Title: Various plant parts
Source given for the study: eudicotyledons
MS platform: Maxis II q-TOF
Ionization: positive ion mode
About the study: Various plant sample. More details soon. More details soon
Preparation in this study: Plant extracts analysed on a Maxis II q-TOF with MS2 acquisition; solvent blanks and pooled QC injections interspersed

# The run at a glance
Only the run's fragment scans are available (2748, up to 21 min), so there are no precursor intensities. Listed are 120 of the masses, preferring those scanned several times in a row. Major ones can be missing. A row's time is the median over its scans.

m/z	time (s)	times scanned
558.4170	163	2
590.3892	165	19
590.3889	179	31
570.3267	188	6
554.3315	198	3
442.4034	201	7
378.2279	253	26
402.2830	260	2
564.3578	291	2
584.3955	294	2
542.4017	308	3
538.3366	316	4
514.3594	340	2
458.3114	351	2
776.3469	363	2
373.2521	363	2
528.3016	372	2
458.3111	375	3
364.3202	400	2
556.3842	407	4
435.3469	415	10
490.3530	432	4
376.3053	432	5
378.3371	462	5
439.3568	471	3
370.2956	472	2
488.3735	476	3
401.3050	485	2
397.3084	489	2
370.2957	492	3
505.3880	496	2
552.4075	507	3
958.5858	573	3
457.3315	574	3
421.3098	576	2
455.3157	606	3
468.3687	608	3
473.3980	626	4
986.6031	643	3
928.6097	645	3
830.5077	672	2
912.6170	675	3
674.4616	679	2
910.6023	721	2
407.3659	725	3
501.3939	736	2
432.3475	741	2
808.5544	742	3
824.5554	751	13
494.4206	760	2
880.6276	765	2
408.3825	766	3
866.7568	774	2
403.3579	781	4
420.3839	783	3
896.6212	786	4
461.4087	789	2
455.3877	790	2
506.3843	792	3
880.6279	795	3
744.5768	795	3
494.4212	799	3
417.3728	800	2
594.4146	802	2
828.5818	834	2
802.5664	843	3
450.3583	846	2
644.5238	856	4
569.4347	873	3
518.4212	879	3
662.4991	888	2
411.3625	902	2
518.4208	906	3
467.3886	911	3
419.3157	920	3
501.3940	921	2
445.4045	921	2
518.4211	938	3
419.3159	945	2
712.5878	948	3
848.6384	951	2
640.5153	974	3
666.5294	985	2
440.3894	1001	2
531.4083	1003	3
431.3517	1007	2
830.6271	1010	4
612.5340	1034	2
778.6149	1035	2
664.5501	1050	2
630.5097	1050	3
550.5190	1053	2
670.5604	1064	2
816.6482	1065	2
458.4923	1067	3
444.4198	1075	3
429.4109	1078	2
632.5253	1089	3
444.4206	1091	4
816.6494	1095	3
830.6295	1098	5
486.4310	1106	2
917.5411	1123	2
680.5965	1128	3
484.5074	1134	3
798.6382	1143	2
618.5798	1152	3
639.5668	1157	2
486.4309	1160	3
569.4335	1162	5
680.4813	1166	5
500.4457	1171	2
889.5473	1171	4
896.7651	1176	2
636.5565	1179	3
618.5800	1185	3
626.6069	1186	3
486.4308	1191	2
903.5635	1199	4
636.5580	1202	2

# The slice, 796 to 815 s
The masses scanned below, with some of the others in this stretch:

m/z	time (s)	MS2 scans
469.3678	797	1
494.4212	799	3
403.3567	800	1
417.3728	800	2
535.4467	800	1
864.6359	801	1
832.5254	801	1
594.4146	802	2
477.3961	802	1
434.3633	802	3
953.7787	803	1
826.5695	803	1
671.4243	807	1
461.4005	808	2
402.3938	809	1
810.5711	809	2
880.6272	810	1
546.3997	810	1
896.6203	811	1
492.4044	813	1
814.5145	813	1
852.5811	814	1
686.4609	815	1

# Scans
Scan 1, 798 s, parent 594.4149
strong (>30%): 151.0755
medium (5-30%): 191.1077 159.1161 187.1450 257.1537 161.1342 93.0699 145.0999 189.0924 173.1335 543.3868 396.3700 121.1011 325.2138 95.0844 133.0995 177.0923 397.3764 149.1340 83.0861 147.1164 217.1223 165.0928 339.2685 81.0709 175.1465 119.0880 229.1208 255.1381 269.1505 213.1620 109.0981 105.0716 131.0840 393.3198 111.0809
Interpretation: Small ions: 111.0809 C7H11O+, 93.0699 C7H9+, 83.0861 C6H11+.

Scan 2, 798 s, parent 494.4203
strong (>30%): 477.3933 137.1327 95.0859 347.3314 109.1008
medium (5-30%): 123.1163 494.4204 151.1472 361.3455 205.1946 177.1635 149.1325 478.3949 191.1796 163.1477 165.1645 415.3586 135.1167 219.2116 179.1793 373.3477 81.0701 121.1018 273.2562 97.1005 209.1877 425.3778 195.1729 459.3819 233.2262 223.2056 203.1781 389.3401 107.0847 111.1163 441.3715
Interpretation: Fragments: 477.3933 C30H53O4+, 137.1327 C10H17+. Composition C30H56NO4+; not identified further. Confidence 0.94.

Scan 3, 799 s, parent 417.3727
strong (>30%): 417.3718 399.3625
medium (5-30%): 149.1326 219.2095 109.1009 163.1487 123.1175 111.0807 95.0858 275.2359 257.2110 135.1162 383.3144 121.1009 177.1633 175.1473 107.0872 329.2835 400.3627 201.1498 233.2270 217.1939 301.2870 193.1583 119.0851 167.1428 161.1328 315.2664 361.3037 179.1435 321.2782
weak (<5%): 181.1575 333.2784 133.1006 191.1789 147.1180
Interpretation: Assigned product ions: 399.3625 C28H47O+, 111.0807 C7H11O+, 109.1009 C8H13+, 95.0858 C7H11+. Composition C28H49O2+; not identified further. Confidence 0.99.

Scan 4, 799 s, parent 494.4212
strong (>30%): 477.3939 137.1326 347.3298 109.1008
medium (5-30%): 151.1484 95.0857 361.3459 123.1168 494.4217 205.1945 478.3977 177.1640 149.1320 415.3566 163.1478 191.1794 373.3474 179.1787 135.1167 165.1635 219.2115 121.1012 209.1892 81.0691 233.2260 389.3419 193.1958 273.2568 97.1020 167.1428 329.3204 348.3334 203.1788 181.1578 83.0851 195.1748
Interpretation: Losses from the precursor: NH3 to 477.3939. Fragment formulas: 477.3939 C30H53O4+, 347.3298 C24H43O+, 137.1326 C10H17+. C30H56NO4+; most likely C30H52O4 as [M+NH4]+. No structure assigned. Confidence 0.88.

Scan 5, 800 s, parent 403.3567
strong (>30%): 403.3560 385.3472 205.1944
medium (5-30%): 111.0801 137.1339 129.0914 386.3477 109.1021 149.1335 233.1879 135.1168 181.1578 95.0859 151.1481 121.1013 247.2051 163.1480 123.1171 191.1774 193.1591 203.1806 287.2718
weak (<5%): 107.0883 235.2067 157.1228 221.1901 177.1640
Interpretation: Composition C27H47O2+; not identified further. Confidence 1.00.

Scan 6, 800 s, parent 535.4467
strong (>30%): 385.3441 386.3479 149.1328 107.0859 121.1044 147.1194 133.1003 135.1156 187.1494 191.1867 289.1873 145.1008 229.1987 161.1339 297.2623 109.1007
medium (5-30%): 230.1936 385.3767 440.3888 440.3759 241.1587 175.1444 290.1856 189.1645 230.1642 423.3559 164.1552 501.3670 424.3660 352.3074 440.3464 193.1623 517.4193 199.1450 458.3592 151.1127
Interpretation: Small ions: 145.1008 C11H13+, 109.1007 C8H13+, 107.0859 C8H11+.

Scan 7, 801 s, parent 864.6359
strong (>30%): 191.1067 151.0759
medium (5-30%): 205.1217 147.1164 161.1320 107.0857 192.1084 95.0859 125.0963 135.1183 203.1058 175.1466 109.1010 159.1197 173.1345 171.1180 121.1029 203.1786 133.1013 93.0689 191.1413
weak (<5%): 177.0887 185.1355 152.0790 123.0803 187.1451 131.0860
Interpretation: Small ions: 151.0759 C9H11O2+, 125.0963 C8H13O+, 109.1010 C8H13+, 107.0857 C8H11+, 95.0859 C7H11+.

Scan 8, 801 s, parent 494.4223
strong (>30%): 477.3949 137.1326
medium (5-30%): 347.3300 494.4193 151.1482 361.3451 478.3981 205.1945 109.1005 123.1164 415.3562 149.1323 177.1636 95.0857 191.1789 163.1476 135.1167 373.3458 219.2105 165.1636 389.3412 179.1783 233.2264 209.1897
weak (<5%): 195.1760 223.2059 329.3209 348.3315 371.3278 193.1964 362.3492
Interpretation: Losses from the precursor: NH3 to 477.3949. Peaks explained: 477.3949 C30H53O4+, 361.3451 C25H45O+, 347.3300 C24H43O+, 205.1945 C15H25+, 151.1482 C11H19+, 137.1326 C10H17+. C30H56NO4+; most likely C30H52O4 as [M+NH4]+. No structure assigned. Confidence 0.88.

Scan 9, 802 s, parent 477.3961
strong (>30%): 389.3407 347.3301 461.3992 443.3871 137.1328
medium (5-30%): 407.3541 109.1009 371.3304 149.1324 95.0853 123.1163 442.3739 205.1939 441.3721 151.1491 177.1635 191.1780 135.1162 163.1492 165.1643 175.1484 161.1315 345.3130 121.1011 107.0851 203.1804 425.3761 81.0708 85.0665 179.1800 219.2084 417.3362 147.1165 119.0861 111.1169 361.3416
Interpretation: Appears at about the same time as scan 4, and together they fit one molecule, C30H52O4, as [M+NH4]+ there and [M+H]+ here. From this scan alone: Small ions: 165.1643 C12H21+, 137.1328 C10H17+, 109.1009 C8H13+, 107.0851 C8H11+, 95.0853 C7H11+.

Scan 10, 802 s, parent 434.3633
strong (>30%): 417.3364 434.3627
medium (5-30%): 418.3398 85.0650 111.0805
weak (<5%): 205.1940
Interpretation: Losses from the precursor: NH3 to 417.3364. Fragments: 417.3364 C27H45O3+, 111.0805 C7H11O+, 85.0650 C5H9O+. Ion formula probably C27H48NO3+. Confidence 0.55.

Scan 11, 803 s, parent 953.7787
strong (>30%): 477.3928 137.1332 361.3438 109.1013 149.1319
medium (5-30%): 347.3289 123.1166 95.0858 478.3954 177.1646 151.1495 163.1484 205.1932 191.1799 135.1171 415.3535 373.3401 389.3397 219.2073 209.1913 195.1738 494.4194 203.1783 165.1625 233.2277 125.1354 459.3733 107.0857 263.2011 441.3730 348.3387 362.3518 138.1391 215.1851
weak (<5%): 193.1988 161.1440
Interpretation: Appears at about the same time as scan 4, and the two masses fit one molecule, C30H52O4, as [M+NH4]+ there and [2M+H]+ here. Going by this scan only: Possibly a dimer of the ion at 477.3928. Small ions: 109.1013 C8H13+, 107.0857 C8H11+, 95.0858 C7H11+.

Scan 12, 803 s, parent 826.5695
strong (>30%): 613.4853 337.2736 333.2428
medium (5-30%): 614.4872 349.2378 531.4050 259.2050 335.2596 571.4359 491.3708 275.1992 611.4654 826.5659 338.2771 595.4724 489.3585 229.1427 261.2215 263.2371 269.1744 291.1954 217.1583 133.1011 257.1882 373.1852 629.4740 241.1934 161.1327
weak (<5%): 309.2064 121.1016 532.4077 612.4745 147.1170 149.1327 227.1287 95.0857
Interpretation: Not annotated.

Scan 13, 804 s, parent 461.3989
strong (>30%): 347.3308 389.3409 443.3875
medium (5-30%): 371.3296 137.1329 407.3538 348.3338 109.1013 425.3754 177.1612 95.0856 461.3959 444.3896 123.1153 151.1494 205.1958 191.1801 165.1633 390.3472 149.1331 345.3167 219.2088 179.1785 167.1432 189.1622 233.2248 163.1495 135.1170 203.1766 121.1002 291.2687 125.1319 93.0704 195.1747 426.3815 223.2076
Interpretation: Assigned ions: 443.3875 C30H51O2+, 389.3409 C26H45O2+, 347.3308 C24H43O+. Composition C30H53O3+; not identified further. Confidence 1.00.

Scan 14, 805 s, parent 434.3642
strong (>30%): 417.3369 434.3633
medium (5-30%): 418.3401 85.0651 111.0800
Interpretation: Losses from the precursor: NH3 to 417.3369. Assigned ions: 417.3369 C27H45O3+, 111.0800 C7H11O+, 85.0651 C5H9O+. Ion formula probably C27H48NO3+. Confidence 0.55.

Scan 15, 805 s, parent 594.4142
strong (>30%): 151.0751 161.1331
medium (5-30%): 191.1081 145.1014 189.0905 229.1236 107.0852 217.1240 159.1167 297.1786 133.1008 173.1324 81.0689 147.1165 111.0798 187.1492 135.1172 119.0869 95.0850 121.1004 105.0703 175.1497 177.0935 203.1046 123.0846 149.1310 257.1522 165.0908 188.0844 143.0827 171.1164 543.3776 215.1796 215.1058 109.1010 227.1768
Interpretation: Small ions: 173.1324 C13H17+, 145.1014 C11H13+, 107.0852 C8H11+, 105.0703 C8H9+, 95.0850 C7H11+.

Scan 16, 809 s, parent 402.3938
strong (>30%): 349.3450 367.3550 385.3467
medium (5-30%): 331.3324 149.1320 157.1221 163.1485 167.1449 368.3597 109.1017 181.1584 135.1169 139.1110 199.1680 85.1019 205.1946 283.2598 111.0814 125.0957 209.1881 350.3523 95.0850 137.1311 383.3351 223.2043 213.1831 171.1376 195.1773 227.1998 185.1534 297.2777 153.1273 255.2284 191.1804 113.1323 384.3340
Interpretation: Peaks explained: 349.3450 C24H45O+, 181.1584 C12H21O+, 157.1221 C9H17O2+, 109.1017 C8H13+. C24H52NO3+; most likely C24H48O3 as [M+NH4]+. No structure assigned. Confidence 0.96. Likely class: Fatty Acyls.

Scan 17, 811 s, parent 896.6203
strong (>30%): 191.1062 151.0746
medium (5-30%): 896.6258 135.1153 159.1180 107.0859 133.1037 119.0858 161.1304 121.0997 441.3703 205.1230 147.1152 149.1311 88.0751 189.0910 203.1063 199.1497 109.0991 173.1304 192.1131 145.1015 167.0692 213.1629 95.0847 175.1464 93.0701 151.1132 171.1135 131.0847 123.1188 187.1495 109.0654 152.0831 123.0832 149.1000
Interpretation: Small ions: 145.1015 C11H13+, 119.0858 C9H11+, 107.0859 C8H11+, 93.0701 C7H9+, 88.0751 C4H10NO+.

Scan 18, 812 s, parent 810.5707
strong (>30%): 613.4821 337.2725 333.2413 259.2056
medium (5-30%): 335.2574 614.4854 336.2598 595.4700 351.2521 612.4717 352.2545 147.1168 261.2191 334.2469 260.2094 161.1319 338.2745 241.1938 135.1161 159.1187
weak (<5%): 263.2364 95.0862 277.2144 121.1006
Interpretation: Not annotated.

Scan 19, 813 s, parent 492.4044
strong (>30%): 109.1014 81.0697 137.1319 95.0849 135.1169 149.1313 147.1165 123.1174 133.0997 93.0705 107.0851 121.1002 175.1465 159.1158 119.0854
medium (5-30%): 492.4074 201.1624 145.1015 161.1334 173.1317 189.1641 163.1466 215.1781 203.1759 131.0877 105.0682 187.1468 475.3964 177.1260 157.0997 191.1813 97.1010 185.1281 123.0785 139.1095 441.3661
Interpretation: Fragments: 137.1319 C10H17+, 109.1014 C8H13+, 95.0849 C7H11+, 81.0697 C6H9+. C30H54NO4+; most likely C30H50O4 as [M+NH4]+. No structure assigned. Confidence 0.80. Likely class: Prenol lipids.
Possible structures for C30H50O4 [M+NH4]+ (probability): eichlerianic acid, C=C(C)C1CCC2(C)C(CCC3C(C4(C)CCC(C(C)(C)O)O4)CCC32C)C1(C)CCC(=O)O (34%); CC(C)=CCCC(C)=CCCC(C)=CCCC=C(C)CC=CC1(C)CCC(C(C)(C)OO)OO1 (5%); C=C(C)C(=O)CCC(C)(O)C1CCC2(C)C1C(O)CC1C3(C)CCC(O)C(C)(C)C3CCC12C (5%); not listed (56%)

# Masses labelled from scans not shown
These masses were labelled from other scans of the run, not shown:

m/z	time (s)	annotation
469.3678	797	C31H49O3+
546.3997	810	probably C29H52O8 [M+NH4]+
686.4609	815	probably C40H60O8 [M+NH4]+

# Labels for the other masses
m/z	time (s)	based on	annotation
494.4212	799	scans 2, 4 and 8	probably C30H52O4 [M+NH4]+
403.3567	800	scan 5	C27H47O2+
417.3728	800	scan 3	C28H49O2+
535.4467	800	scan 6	unassigned
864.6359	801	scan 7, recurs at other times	unassigned (perhaps background, or a peak's tail)
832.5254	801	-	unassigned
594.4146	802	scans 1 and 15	unassigned
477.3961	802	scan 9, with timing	probably [M+H]+ of the molecule that gives 494.4212 (C30H52O4)
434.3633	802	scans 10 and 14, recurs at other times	tentatively C27H48NO3+ (perhaps background, or a peak's tail)
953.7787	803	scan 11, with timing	probably [2M+H]+ of the molecule that gives 494.4212 (C30H52O4)
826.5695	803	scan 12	unassigned
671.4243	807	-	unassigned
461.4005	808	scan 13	C30H53O3+
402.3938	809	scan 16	probably C24H48O3 [M+NH4]+
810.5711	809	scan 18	unassigned
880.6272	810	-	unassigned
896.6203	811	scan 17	unassigned
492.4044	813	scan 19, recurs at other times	probably C30H50O4 [M+NH4]+ (perhaps background, or a peak's tail)
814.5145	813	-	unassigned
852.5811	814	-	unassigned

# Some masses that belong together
- At 799 s, 3 masses probably come from one molecule, C30H52O4: 494.4212 [M+NH4]+, 477.3961 [M+H]+ and 953.7787 [2M+H]+.